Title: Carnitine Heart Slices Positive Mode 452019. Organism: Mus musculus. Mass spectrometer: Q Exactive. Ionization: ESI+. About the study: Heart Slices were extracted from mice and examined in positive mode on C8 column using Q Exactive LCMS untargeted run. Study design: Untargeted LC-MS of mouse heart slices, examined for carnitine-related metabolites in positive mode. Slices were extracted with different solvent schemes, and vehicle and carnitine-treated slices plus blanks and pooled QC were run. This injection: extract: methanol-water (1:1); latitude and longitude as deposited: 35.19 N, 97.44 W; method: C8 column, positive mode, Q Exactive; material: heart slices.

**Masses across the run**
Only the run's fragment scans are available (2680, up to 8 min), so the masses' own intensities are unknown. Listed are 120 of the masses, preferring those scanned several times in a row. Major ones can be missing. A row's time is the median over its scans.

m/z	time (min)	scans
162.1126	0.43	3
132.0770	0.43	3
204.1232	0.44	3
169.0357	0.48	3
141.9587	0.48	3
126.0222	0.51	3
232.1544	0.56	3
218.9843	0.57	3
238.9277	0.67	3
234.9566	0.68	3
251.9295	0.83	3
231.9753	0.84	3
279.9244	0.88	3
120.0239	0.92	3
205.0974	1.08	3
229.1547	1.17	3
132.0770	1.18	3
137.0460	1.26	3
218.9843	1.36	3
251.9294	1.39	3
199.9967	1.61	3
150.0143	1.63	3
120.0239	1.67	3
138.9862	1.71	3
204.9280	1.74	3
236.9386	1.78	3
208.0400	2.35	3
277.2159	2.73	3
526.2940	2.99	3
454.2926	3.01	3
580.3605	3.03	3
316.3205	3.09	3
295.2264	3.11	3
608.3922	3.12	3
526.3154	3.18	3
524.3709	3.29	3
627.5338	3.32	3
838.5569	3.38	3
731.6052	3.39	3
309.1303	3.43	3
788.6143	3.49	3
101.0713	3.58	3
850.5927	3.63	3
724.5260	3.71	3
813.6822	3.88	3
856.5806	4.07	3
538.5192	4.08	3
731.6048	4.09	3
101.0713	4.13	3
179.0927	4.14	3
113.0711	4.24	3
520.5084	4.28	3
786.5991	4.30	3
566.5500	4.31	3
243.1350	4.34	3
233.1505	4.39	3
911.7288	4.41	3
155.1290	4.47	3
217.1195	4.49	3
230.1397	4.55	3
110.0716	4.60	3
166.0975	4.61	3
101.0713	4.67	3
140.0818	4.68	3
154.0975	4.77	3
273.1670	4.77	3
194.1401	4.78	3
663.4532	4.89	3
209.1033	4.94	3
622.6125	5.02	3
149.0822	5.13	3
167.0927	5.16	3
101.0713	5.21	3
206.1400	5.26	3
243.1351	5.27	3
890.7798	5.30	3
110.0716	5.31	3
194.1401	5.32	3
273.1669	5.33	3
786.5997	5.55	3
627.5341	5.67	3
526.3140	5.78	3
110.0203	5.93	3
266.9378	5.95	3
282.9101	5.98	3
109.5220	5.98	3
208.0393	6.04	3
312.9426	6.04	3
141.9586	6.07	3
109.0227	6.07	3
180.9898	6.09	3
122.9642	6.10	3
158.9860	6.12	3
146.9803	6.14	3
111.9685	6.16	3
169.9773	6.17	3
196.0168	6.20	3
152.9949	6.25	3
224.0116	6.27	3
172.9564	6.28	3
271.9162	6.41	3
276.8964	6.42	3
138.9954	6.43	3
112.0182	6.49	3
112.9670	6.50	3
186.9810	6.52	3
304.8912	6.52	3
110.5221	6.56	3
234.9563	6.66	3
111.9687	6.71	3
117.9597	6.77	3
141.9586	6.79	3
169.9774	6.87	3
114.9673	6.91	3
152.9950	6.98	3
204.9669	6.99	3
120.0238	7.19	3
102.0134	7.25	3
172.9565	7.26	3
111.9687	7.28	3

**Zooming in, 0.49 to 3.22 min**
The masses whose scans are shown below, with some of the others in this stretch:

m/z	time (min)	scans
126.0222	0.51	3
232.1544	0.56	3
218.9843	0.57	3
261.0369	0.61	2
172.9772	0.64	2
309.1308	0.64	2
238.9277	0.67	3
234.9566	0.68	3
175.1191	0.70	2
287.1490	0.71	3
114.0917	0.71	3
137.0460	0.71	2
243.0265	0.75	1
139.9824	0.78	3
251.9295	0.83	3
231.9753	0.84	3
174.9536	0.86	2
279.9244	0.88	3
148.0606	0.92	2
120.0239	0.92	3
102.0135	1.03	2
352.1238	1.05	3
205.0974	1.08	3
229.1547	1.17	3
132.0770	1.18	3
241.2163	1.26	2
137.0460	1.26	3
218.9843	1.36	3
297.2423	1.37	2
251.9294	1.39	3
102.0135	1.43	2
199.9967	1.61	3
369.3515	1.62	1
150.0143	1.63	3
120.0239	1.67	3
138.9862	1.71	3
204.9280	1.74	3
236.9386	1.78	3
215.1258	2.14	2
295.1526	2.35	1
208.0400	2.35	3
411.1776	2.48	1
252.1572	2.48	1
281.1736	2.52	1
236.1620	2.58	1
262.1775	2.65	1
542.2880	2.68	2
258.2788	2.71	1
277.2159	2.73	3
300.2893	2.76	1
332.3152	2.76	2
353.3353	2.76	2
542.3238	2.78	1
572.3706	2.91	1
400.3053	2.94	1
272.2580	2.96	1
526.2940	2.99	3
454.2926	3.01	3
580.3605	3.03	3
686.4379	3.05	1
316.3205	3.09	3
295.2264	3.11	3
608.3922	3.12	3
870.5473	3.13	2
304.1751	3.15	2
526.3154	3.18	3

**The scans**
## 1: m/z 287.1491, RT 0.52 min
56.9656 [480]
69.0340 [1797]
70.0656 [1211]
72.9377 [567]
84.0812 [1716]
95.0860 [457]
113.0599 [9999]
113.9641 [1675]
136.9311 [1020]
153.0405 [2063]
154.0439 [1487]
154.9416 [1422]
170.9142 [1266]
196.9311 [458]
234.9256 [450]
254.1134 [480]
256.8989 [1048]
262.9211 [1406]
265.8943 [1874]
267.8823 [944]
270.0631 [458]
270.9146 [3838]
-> Small ions: 113.0599 C6H9O2+, 84.0812 C5H10N+, 70.0656 C4H8N+, 69.0340 C4H5O+. Commonly read as 84.0812 (lysine or pipecolate immonium), though other structures fit. No confident formula. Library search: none.

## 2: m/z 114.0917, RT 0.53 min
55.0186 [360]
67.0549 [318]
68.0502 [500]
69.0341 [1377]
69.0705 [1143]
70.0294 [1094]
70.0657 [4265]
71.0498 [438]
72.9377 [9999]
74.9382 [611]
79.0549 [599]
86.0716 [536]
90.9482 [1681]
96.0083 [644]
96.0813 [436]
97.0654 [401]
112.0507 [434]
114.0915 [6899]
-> Ion C6H12NO+, likely [M+H]+ of C6H11NO; structure open.

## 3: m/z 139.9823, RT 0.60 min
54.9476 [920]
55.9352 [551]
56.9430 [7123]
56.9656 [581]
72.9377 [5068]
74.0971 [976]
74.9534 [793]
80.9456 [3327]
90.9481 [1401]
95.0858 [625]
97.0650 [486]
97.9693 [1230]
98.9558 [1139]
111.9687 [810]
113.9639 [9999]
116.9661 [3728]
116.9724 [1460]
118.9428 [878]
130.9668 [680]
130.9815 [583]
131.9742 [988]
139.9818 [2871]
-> Reads as inorganic or metal-containing ion.

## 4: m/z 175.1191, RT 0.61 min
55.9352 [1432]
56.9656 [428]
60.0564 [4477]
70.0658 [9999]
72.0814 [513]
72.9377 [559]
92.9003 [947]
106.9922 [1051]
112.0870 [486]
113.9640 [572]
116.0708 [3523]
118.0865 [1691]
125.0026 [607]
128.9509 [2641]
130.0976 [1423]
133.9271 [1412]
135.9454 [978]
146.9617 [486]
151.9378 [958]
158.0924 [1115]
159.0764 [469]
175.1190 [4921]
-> Ion formula C6H15N4O2+; adduct and structure open. Class: Carboxylic acids and derivatives. Possibly formed in the source.
Peak assignments:
  m/z 70.0658 C4H8N+
  m/z 72.0814 C4H10N+
  m/z 112.0870 C5H10N3+ (loss of CH5NO2)
  m/z 116.0708 C5H10NO2+ (loss of CH5N3)
  m/z 118.0865 C5H12NO2+ (loss of CH3N3)
  m/z 130.0976 C5H12N3O+ (loss of CH3NO)
  m/z 158.0924 C6H12N3O2+ (loss of NH3)
  m/z 175.1190 C6H15N4O2+ (precursor)

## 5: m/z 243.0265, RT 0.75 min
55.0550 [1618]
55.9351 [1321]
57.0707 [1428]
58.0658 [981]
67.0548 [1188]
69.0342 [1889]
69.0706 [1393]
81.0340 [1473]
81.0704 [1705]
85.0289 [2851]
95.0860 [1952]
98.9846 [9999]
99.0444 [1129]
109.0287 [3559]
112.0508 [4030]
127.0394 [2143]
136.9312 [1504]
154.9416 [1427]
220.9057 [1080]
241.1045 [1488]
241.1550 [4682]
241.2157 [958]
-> Ion formula C6H12O8P+; adduct and structure open. Another ion of the same compound would help confirm this.
Peak assignments:
  m/z 55.0550 C4H7+
  m/z 57.0707 C4H9+
  m/z 67.0548 C5H7+
  m/z 69.0342 C4H5O+
  m/z 69.0706 C5H9+
  m/z 81.0340 C5H5O+
  m/z 85.0289 C4H5O2+
  m/z 98.9846 H4O4P+
  m/z 99.0444 C5H7O2+
  m/z 109.0287 C6H5O2+
  m/z 127.0394 C6H7O3+

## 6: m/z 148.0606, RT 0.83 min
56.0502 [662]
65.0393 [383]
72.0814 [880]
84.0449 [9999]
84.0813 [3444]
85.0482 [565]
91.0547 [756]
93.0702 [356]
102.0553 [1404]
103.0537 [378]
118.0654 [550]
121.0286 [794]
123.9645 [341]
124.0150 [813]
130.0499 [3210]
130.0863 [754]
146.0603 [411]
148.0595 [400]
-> C5H9NO4, seen as [M+H]+; assigned to glutamic acid, NC(CCC(=O)O)C(=O)O. Class: Carboxylic acids and derivatives.
Possible structures for C5H9NO4 [M+H]+ (probability):
  glutamic acid, NC(CCC(=O)O)C(=O)O, p=0.92
  other, p=0.08
Peak assignments:
  m/z 56.0502 C3H6N+ (loss of C2H4O4)
  m/z 84.0449 C4H6NO+ (loss of CH2O2 + H2O)
  m/z 102.0553 C4H8NO2+ (loss of CH2O2)
  m/z 130.0499 C5H8NO3+ (loss of H2O)
  m/z 148.0595 C5H10NO4+ (precursor)

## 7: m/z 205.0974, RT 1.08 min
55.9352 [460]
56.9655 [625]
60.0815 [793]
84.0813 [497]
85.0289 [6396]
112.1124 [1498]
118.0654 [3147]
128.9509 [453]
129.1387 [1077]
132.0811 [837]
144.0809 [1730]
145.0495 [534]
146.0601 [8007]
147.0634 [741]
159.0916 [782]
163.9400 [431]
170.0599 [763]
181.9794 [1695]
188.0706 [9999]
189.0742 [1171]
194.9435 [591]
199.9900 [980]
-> C11H12N2O2, [M+H]+: Tryptophan or an isomer (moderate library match). NC(Cc1c[nH]c2ccccc12)C(=O)O Could also be O=C(O)CNCc1c[nH]c2ccccc12.
Peak assignments:
  m/z 118.0654 C8H8N+ (loss of C3H5NO2)
  m/z 132.0811 C9H10N+ (loss of C2H3NO2)
  m/z 144.0809 C10H10N+ (loss of CH3NO2)
  m/z 146.0601 C9H8NO+ (loss of C2H5NO)
  m/z 159.0916 C10H11N2+ (loss of CH2O2)
  m/z 170.0599 C11H8NO+ (loss of H2O + NH3)
  m/z 188.0706 C11H10NO2+ (loss of NH3)

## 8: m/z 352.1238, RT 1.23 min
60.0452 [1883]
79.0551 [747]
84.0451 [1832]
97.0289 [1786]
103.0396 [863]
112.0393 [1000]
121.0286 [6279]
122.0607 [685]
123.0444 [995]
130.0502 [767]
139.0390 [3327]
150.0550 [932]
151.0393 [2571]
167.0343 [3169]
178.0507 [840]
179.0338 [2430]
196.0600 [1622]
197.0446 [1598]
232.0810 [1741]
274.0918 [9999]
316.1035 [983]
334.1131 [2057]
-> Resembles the [M+H]+ spectrum of Aceneuramic acid (CC(=O)NC(C(O)CC(=O)C(=O)O)C(O)C(O)C(O)CO, m/z 310.1133); the precursor differs by +C2H2O. Formula C13H21NO10, [M+H]+. The scaffold is a hypothesis.
Peak assignments:
  m/z 60.0452 C2H6NO+
  m/z 84.0451 C4H6NO+
  m/z 97.0289 C5H5O2+
  m/z 103.0396 C4H7O3+
  m/z 112.0393 C5H6NO2+
  m/z 121.0286 C7H5O2+
  m/z 122.0607 C7H8NO+
  m/z 123.0444 C7H7O2+
  m/z 130.0502 C5H8NO3+
  m/z 139.0390 C7H7O3+
  m/z 150.0550 C8H8NO2+
  m/z 151.0393 C8H7O3+
  m/z 167.0343 C8H7O4+
  m/z 178.0507 C9H8NO3+
  m/z 179.0338 C9H7O4+
  m/z 274.0918 C11H16NO7+ (loss of C2H6O3)
  m/z 316.1035 C13H18NO8+ (loss of 2 H2O)
  m/z 334.1131 C13H20NO9+ (loss of H2O)

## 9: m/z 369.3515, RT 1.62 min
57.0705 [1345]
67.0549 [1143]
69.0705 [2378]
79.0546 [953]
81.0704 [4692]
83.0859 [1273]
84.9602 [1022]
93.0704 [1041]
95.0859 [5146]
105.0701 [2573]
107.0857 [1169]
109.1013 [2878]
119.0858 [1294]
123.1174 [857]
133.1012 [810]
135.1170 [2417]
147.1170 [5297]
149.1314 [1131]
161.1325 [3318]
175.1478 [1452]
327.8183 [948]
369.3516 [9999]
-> Ion formula C27H45+; adduct and structure open.
Peak assignments:
  m/z 57.0705 C4H9+
  m/z 67.0549 C5H7+
  m/z 69.0705 C5H9+
  m/z 79.0546 C6H7+
  m/z 81.0704 C6H9+
  m/z 83.0859 C6H11+
  m/z 93.0704 C7H9+
  m/z 95.0859 C7H11+
  m/z 105.0701 C8H9+
  m/z 107.0857 C8H11+
  m/z 109.1013 C8H13+
  m/z 119.0858 C9H11+
  m/z 123.1174 C9H15+
  m/z 133.1012 C10H13+
  m/z 135.1170 C10H15+
  m/z 147.1170 C11H15+
  m/z 161.1325 C12H17+
  m/z 175.1478 C13H19+
  m/z 369.3516 C27H45+ (precursor)

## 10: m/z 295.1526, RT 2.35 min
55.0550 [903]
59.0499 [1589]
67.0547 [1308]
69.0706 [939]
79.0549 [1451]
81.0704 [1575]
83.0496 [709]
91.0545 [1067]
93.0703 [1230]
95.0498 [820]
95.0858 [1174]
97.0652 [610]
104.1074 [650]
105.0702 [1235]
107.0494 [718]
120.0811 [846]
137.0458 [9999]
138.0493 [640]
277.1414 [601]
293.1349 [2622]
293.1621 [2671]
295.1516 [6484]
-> Tentative composition C14H24NaO5+. Another ion of the same compound would help confirm this.
Peak assignments:
  m/z 55.0550 C4H7+
  m/z 59.0499 C3H7O+
  m/z 67.0547 C5H7+
  m/z 69.0706 C5H9+
  m/z 79.0549 C6H7+
  m/z 81.0704 C6H9+
  m/z 83.0496 C5H7O+
  m/z 91.0545 C7H7+
  m/z 93.0703 C7H9+
  m/z 95.0498 C6H7O+
  m/z 95.0858 C7H11+
  m/z 97.0652 C6H9O+
  m/z 105.0702 C8H9+
  m/z 107.0494 C7H7O+
  m/z 137.0458 C4H9O5+
  m/z 277.1414 C14H22NaO4+ (loss of H2O)
  m/z 295.1516 C14H24NaO5+ (precursor)

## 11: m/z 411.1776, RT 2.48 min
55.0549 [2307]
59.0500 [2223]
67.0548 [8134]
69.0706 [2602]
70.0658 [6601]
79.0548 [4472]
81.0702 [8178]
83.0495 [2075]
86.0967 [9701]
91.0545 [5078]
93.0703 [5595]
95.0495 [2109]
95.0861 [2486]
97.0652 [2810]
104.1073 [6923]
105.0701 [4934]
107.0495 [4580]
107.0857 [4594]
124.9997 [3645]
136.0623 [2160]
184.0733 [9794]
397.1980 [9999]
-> Small ions: 136.0623 C5H6N5+, 107.0857 C8H11+, 107.0495 C7H7O+, 105.0701 C8H9+, 104.1073 C5H14NO+, 97.0652 C6H9O+, 95.0861 C7H11+, 95.0495 C6H7O+, 93.0703 C7H9+, 91.0545 C7H7+, 86.0967 C5H12N+, 83.0495 C5H7O+, 81.0702 C6H9+, 79.0548 C6H7+, 70.0658 C4H8N+, 69.0706 C5H9+, 67.0548 C5H7+, 59.0500 C3H7O+, 55.0549 C4H7+. Commonly read as 136.0623 (protonated adenine), 104.1073 (choline), 91.0545 (benzyl or tropylium), though other structures fit. No confident formula. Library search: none.

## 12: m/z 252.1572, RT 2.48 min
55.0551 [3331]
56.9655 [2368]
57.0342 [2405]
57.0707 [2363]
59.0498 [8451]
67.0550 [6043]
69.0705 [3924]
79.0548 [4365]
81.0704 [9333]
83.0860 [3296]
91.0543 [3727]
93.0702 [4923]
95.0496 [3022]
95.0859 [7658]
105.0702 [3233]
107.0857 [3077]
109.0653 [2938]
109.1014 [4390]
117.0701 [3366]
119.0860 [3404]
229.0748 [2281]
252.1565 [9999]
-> Ion formula C12H23NNaO3+; adduct and structure open. Another ion of the same compound would help confirm this.
Peak assignments:
  m/z 55.0551 C4H7+
  m/z 57.0342 C3H5O+
  m/z 57.0707 C4H9+
  m/z 59.0498 C3H7O+
  m/z 67.0550 C5H7+
  m/z 69.0705 C5H9+
  m/z 79.0548 C6H7+
  m/z 81.0704 C6H9+
  m/z 83.0860 C6H11+
  m/z 91.0543 C7H7+
  m/z 93.0702 C7H9+
  m/z 95.0496 C6H7O+
  m/z 95.0859 C7H11+
  m/z 105.0702 C8H9+
  m/z 107.0857 C8H11+
  m/z 109.0653 C7H9O+
  m/z 109.1014 C8H13+
  m/z 117.0701 C9H9+
  m/z 119.0860 C9H11+
  m/z 252.1565 C12H23NNaO3+ (precursor)

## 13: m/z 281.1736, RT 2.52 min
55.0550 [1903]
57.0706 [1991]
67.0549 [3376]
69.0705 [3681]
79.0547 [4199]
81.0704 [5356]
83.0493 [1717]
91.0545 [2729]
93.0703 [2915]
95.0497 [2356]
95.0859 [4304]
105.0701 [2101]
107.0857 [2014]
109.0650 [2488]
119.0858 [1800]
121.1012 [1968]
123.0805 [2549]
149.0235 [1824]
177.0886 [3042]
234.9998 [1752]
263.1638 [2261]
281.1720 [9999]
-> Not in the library, but it fragments like Sterebin A (CC(=O)C=CC1C(C)(O)C(O)C(O)C2C(C)(C)CCCC21C) offset by -30.0470 = -C2H6. Formula C16H24O4, [M+H]+. The link is tentative.
Peak assignments:
  m/z 55.0550 C4H7+
  m/z 57.0706 C4H9+
  m/z 67.0549 C5H7+
  m/z 69.0705 C5H9+
  m/z 79.0547 C6H7+
  m/z 81.0704 C6H9+
  m/z 83.0493 C5H7O+
  m/z 91.0545 C7H7+
  m/z 93.0703 C7H9+
  m/z 95.0497 C6H7O+
  m/z 95.0859 C7H11+
  m/z 105.0701 C8H9+
  m/z 107.0857 C8H11+
  m/z 109.0650 C7H9O+
  m/z 119.0858 C9H11+
  m/z 121.1012 C9H13+
  m/z 123.0805 C8H11O+

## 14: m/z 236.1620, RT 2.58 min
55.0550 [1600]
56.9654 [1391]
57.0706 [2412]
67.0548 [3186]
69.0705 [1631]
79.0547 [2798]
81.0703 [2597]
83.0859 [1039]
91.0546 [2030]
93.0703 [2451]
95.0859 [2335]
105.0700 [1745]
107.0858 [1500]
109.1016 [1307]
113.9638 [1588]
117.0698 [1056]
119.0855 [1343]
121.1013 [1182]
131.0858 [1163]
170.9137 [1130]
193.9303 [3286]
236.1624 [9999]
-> Ion formula C12H23NNaO2+; adduct and structure open. Another ion of the same compound would help confirm this.
Peak assignments:
  m/z 55.0550 C4H7+
  m/z 57.0706 C4H9+
  m/z 67.0548 C5H7+
  m/z 69.0705 C5H9+
  m/z 79.0547 C6H7+
  m/z 81.0703 C6H9+
  m/z 83.0859 C6H11+
  m/z 91.0546 C7H7+
  m/z 93.0703 C7H9+
  m/z 95.0859 C7H11+
  m/z 105.0700 C8H9+
  m/z 107.0858 C8H11+
  m/z 109.1016 C8H13+
  m/z 117.0698 C9H9+
  m/z 119.0855 C9H11+
  m/z 121.1013 C9H13+
  m/z 131.0858 C10H11+
  m/z 236.1624 C12H23NNaO2+ (precursor)

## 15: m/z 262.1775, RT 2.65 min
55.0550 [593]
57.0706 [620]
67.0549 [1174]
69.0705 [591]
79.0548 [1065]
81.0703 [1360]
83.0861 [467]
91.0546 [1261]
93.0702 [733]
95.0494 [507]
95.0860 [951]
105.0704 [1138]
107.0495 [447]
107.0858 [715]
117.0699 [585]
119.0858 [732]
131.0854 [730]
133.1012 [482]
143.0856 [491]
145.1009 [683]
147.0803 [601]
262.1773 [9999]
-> Small ions: 107.0858 C8H11+, 95.0860 C7H11+, 95.0494 C6H7O+, 93.0702 C7H9+, 83.0861 C6H11+, 81.0703 C6H9+, 79.0548 C6H7+, 69.0705 C5H9+, 67.0549 C5H7+, 57.0706 C4H9+, 55.0550 C4H7+. No confident formula. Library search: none.

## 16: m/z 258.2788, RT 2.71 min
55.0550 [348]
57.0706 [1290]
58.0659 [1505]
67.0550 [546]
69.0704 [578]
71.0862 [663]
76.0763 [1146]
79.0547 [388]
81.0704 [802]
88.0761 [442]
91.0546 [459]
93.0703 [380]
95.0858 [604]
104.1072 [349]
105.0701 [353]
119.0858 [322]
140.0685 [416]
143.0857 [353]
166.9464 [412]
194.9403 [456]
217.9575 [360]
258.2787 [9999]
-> Tentative composition C16H36NO+.
Peak assignments:
  m/z 55.0550 C4H7+
  m/z 57.0706 C4H9+
  m/z 58.0659 C3H8N+
  m/z 67.0550 C5H7+
  m/z 69.0704 C5H9+
  m/z 71.0862 C5H11+
  m/z 76.0763 C3H10NO+
  m/z 81.0704 C6H9+
  m/z 88.0761 C4H10NO+
  m/z 95.0858 C7H11+
  m/z 104.1072 C5H14NO+
  m/z 258.2787 C16H36NO+ (precursor)

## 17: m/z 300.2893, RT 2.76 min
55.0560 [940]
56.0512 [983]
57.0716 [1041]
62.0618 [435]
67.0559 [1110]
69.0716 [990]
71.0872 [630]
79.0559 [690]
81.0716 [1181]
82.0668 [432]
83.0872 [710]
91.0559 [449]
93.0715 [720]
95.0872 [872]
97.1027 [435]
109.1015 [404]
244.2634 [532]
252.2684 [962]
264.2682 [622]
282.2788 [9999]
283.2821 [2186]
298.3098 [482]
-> Ion C18H38NO2+, likely [M+H]+ of C18H37NO2; structure open.
Peak assignments:
  m/z 109.1015 C8H13+
  m/z 244.2634 C15H34NO+ (loss of C3H4O)
  m/z 252.2684 C17H34N+ (loss of CH4O2)
  m/z 282.2788 C18H36NO+ (loss of H2O)

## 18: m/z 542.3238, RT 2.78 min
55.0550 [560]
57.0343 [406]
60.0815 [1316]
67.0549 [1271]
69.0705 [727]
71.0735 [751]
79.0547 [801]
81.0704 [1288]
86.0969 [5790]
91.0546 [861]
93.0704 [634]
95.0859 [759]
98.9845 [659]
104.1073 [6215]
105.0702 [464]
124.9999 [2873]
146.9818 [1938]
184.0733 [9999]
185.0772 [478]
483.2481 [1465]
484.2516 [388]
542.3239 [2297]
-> Ion formula C28H49NO7P+; adduct and structure open. Class: Glycerophospholipids.
Peak assignments:
  m/z 55.0550 C4H7+
  m/z 57.0343 C3H5O+
  m/z 60.0815 C3H10N+
  m/z 67.0549 C5H7+
  m/z 69.0705 C5H9+
  m/z 79.0547 C6H7+
  m/z 81.0704 C6H9+
  m/z 86.0969 C5H12N+
  m/z 91.0546 C7H7+
  m/z 93.0704 C7H9+
  m/z 95.0859 C7H11+
  m/z 98.9845 H4O4P+
  m/z 104.1073 C5H14NO+
  m/z 105.0702 C8H9+
  m/z 124.9999 C2H6O4P+
  m/z 184.0733 C5H15NO4P+
  m/z 542.3239 C28H49NO7P+ (precursor)

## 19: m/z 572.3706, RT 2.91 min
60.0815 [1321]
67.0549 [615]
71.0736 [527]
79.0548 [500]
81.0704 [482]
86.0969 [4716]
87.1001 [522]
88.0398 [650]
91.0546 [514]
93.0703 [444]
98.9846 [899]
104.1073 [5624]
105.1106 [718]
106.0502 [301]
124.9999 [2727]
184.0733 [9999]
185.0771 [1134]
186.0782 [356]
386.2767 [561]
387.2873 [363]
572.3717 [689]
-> Lipid LPC 22:4 (C30H54NO7P, [M+H]+); chains and positions are not fixed.
Peak assignments:
  m/z 60.0815 C3H10N+
  m/z 67.0549 C5H7+
  m/z 79.0548 C6H7+
  m/z 81.0704 C6H9+
  m/z 86.0969 C5H12N+
  m/z 88.0398 C3H6NO2+
  m/z 91.0546 C7H7+
  m/z 93.0703 C7H9+
  m/z 98.9846 H4O4P+
  m/z 104.1073 C5H14NO+
  m/z 124.9999 C2H6O4P+
  m/z 184.0733 C5H15NO4P+
  m/z 572.3717 C30H55NO7P+ (precursor)

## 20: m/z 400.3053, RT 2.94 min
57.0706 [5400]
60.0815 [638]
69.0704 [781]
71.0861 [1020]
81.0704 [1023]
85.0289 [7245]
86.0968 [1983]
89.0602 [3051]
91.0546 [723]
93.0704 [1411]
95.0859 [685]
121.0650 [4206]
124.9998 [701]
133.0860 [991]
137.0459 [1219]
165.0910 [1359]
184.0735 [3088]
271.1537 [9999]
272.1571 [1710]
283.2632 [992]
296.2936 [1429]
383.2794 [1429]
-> [M+H]+ of CAR 15:1;O, C22H41NO5 (rule-based lipid annotation). The places of the oxygens and of any double bond are not determined.
Peak assignments:
  m/z 57.0706 C4H9+
  m/z 60.0815 C3H10N+
  m/z 69.0704 C5H9+
  m/z 71.0861 C5H11+
  m/z 81.0704 C6H9+
  m/z 85.0289 C4H5O2+
  m/z 86.0968 C5H12N+
  m/z 91.0546 C7H7+
  m/z 93.0704 C7H9+
  m/z 95.0859 C7H11+
  m/z 121.0650 C8H9O+
  m/z 137.0459 C4H9O5+
  m/z 165.0910 C10H13O2+
  m/z 271.1537 C14H23O5+
  m/z 283.2632 C18H35O2+
  m/z 383.2794 C22H39O5+ (loss of NH3)

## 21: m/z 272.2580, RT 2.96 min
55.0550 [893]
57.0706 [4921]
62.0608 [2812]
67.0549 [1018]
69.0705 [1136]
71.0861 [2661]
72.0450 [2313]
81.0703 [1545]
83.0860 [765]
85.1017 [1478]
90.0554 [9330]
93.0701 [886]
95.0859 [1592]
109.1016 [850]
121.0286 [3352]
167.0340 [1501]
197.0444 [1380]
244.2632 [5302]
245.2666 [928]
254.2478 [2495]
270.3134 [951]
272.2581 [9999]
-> Ion formula C16H34NO2+; adduct and structure open.
Peak assignments:
  m/z 55.0550 C4H7+
  m/z 57.0706 C4H9+
  m/z 62.0608 C2H8NO+
  m/z 67.0549 C5H7+
  m/z 69.0705 C5H9+
  m/z 71.0861 C5H11+
  m/z 72.0450 C3H6NO+
  m/z 81.0703 C6H9+
  m/z 83.0860 C6H11+
  m/z 85.1017 C6H13+
  m/z 90.0554 C3H8NO2+
  m/z 93.0701 C7H9+
  m/z 95.0859 C7H11+
  m/z 109.1016 C8H13+
  m/z 254.2478 C16H32NO+ (loss of H2O)
  m/z 272.2581 C16H34NO2+ (precursor)

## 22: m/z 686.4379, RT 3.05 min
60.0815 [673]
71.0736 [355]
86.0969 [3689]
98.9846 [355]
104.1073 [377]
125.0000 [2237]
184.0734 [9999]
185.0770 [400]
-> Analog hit: PC 28:3;O3 | [M+H]+ | delta -34.0055 | -H2O2. That gives C36H64NO9P ([M+H]+). The scaffold is a hypothesis.
Peak assignments:
  m/z 86.0969 C5H12N+
  m/z 104.1073 C5H14NO+
  m/z 125.0000 C2H6O4P+
  m/z 184.0734 C5H15NO4P+

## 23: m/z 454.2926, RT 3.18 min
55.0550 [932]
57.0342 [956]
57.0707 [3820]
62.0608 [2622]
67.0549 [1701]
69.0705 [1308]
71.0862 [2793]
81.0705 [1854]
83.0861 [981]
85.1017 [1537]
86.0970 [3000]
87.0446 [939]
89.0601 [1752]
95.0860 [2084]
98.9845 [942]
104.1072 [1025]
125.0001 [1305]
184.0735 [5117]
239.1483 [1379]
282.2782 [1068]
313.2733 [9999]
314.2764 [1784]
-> Ion formula C21H45NO7P+; adduct and structure open. Class: Glycerophospholipids.
Peak assignments:
  m/z 55.0550 C4H7+
  m/z 57.0342 C3H5O+
  m/z 57.0707 C4H9+
  m/z 62.0608 C2H8NO+
  m/z 67.0549 C5H7+
  m/z 69.0705 C5H9+
  m/z 71.0862 C5H11+
  m/z 81.0705 C6H9+
  m/z 83.0861 C6H11+
  m/z 85.1017 C6H13+
  m/z 86.0970 C5H12N+
  m/z 87.0446 C4H7O2+
  m/z 89.0601 C4H9O2+
  m/z 95.0860 C7H11+
  m/z 98.9845 H4O4P+
  m/z 104.1072 C5H14NO+
  m/z 125.0001 C2H6O4P+
  m/z 184.0735 C5H15NO4P+
  m/z 313.2733 C19H37O3+

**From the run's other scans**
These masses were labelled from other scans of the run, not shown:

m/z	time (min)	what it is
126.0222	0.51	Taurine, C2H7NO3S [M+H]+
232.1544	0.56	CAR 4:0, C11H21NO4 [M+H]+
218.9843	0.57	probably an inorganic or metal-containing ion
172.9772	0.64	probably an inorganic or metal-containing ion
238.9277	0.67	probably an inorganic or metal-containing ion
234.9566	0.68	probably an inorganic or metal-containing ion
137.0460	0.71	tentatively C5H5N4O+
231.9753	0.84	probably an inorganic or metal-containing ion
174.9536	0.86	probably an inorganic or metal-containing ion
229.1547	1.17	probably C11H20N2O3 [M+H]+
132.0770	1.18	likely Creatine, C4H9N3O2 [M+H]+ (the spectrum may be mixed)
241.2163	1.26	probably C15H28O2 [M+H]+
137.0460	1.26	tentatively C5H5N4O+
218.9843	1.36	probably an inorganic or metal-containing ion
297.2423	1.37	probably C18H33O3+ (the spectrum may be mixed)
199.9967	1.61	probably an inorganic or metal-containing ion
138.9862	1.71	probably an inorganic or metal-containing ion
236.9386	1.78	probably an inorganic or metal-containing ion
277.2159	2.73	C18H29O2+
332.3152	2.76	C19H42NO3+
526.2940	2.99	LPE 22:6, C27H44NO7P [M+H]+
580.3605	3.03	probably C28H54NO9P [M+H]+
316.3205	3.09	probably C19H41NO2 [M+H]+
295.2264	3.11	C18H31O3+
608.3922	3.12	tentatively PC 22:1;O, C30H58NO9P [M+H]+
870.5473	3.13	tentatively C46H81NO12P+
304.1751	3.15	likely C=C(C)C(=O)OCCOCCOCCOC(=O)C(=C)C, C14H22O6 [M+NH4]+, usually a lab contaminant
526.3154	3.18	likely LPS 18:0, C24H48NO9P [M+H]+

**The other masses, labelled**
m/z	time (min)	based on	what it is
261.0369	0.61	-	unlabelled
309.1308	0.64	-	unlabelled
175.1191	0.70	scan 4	C6H15N4O2+
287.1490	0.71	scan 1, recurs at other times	unlabelled (perhaps background, or a peak's tail)
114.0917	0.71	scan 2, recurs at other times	probably C6H11NO [M+H]+ (perhaps background, or a peak's tail)
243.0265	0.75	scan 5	probably C6H12O8P+
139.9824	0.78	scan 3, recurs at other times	probably an inorganic or metal-containing ion (perhaps background, or a peak's tail)
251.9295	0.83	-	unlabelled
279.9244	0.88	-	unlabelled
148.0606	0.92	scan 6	glutamic acid, C5H9NO4 [M+H]+
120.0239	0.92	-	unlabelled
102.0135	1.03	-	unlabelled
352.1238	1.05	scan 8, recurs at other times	probably C13H21NO10 [M+H]+ (perhaps background, or a peak's tail)
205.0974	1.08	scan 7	tentatively Tryptophan or an isomer, C11H12N2O2 [M+H]+
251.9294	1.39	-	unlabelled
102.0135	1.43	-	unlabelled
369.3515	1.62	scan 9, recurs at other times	C27H45+ (perhaps background, or a peak's tail)
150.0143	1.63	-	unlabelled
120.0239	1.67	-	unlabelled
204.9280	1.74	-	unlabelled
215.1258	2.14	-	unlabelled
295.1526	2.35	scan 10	tentatively C14H24NaO5+
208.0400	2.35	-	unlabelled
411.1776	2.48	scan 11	unlabelled
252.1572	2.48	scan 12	probably C12H23NNaO3+
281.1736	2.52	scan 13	probably C16H24O4 [M+H]+
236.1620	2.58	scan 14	probably C12H23NNaO2+
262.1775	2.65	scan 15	unlabelled
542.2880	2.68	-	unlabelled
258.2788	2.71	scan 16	tentatively C16H36NO+
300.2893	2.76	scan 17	probably C18H37NO2 [M+H]+
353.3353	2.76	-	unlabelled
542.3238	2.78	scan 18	C28H49NO7P+
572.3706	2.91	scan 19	LPC 22:4, C30H54NO7P [M+H]+
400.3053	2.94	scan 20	CAR 15:1;O, C22H41NO5 [M+H]+
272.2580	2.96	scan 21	C16H34NO2+
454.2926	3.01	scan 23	C21H45NO7P+
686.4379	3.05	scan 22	probably C36H64NO9P [M+H]+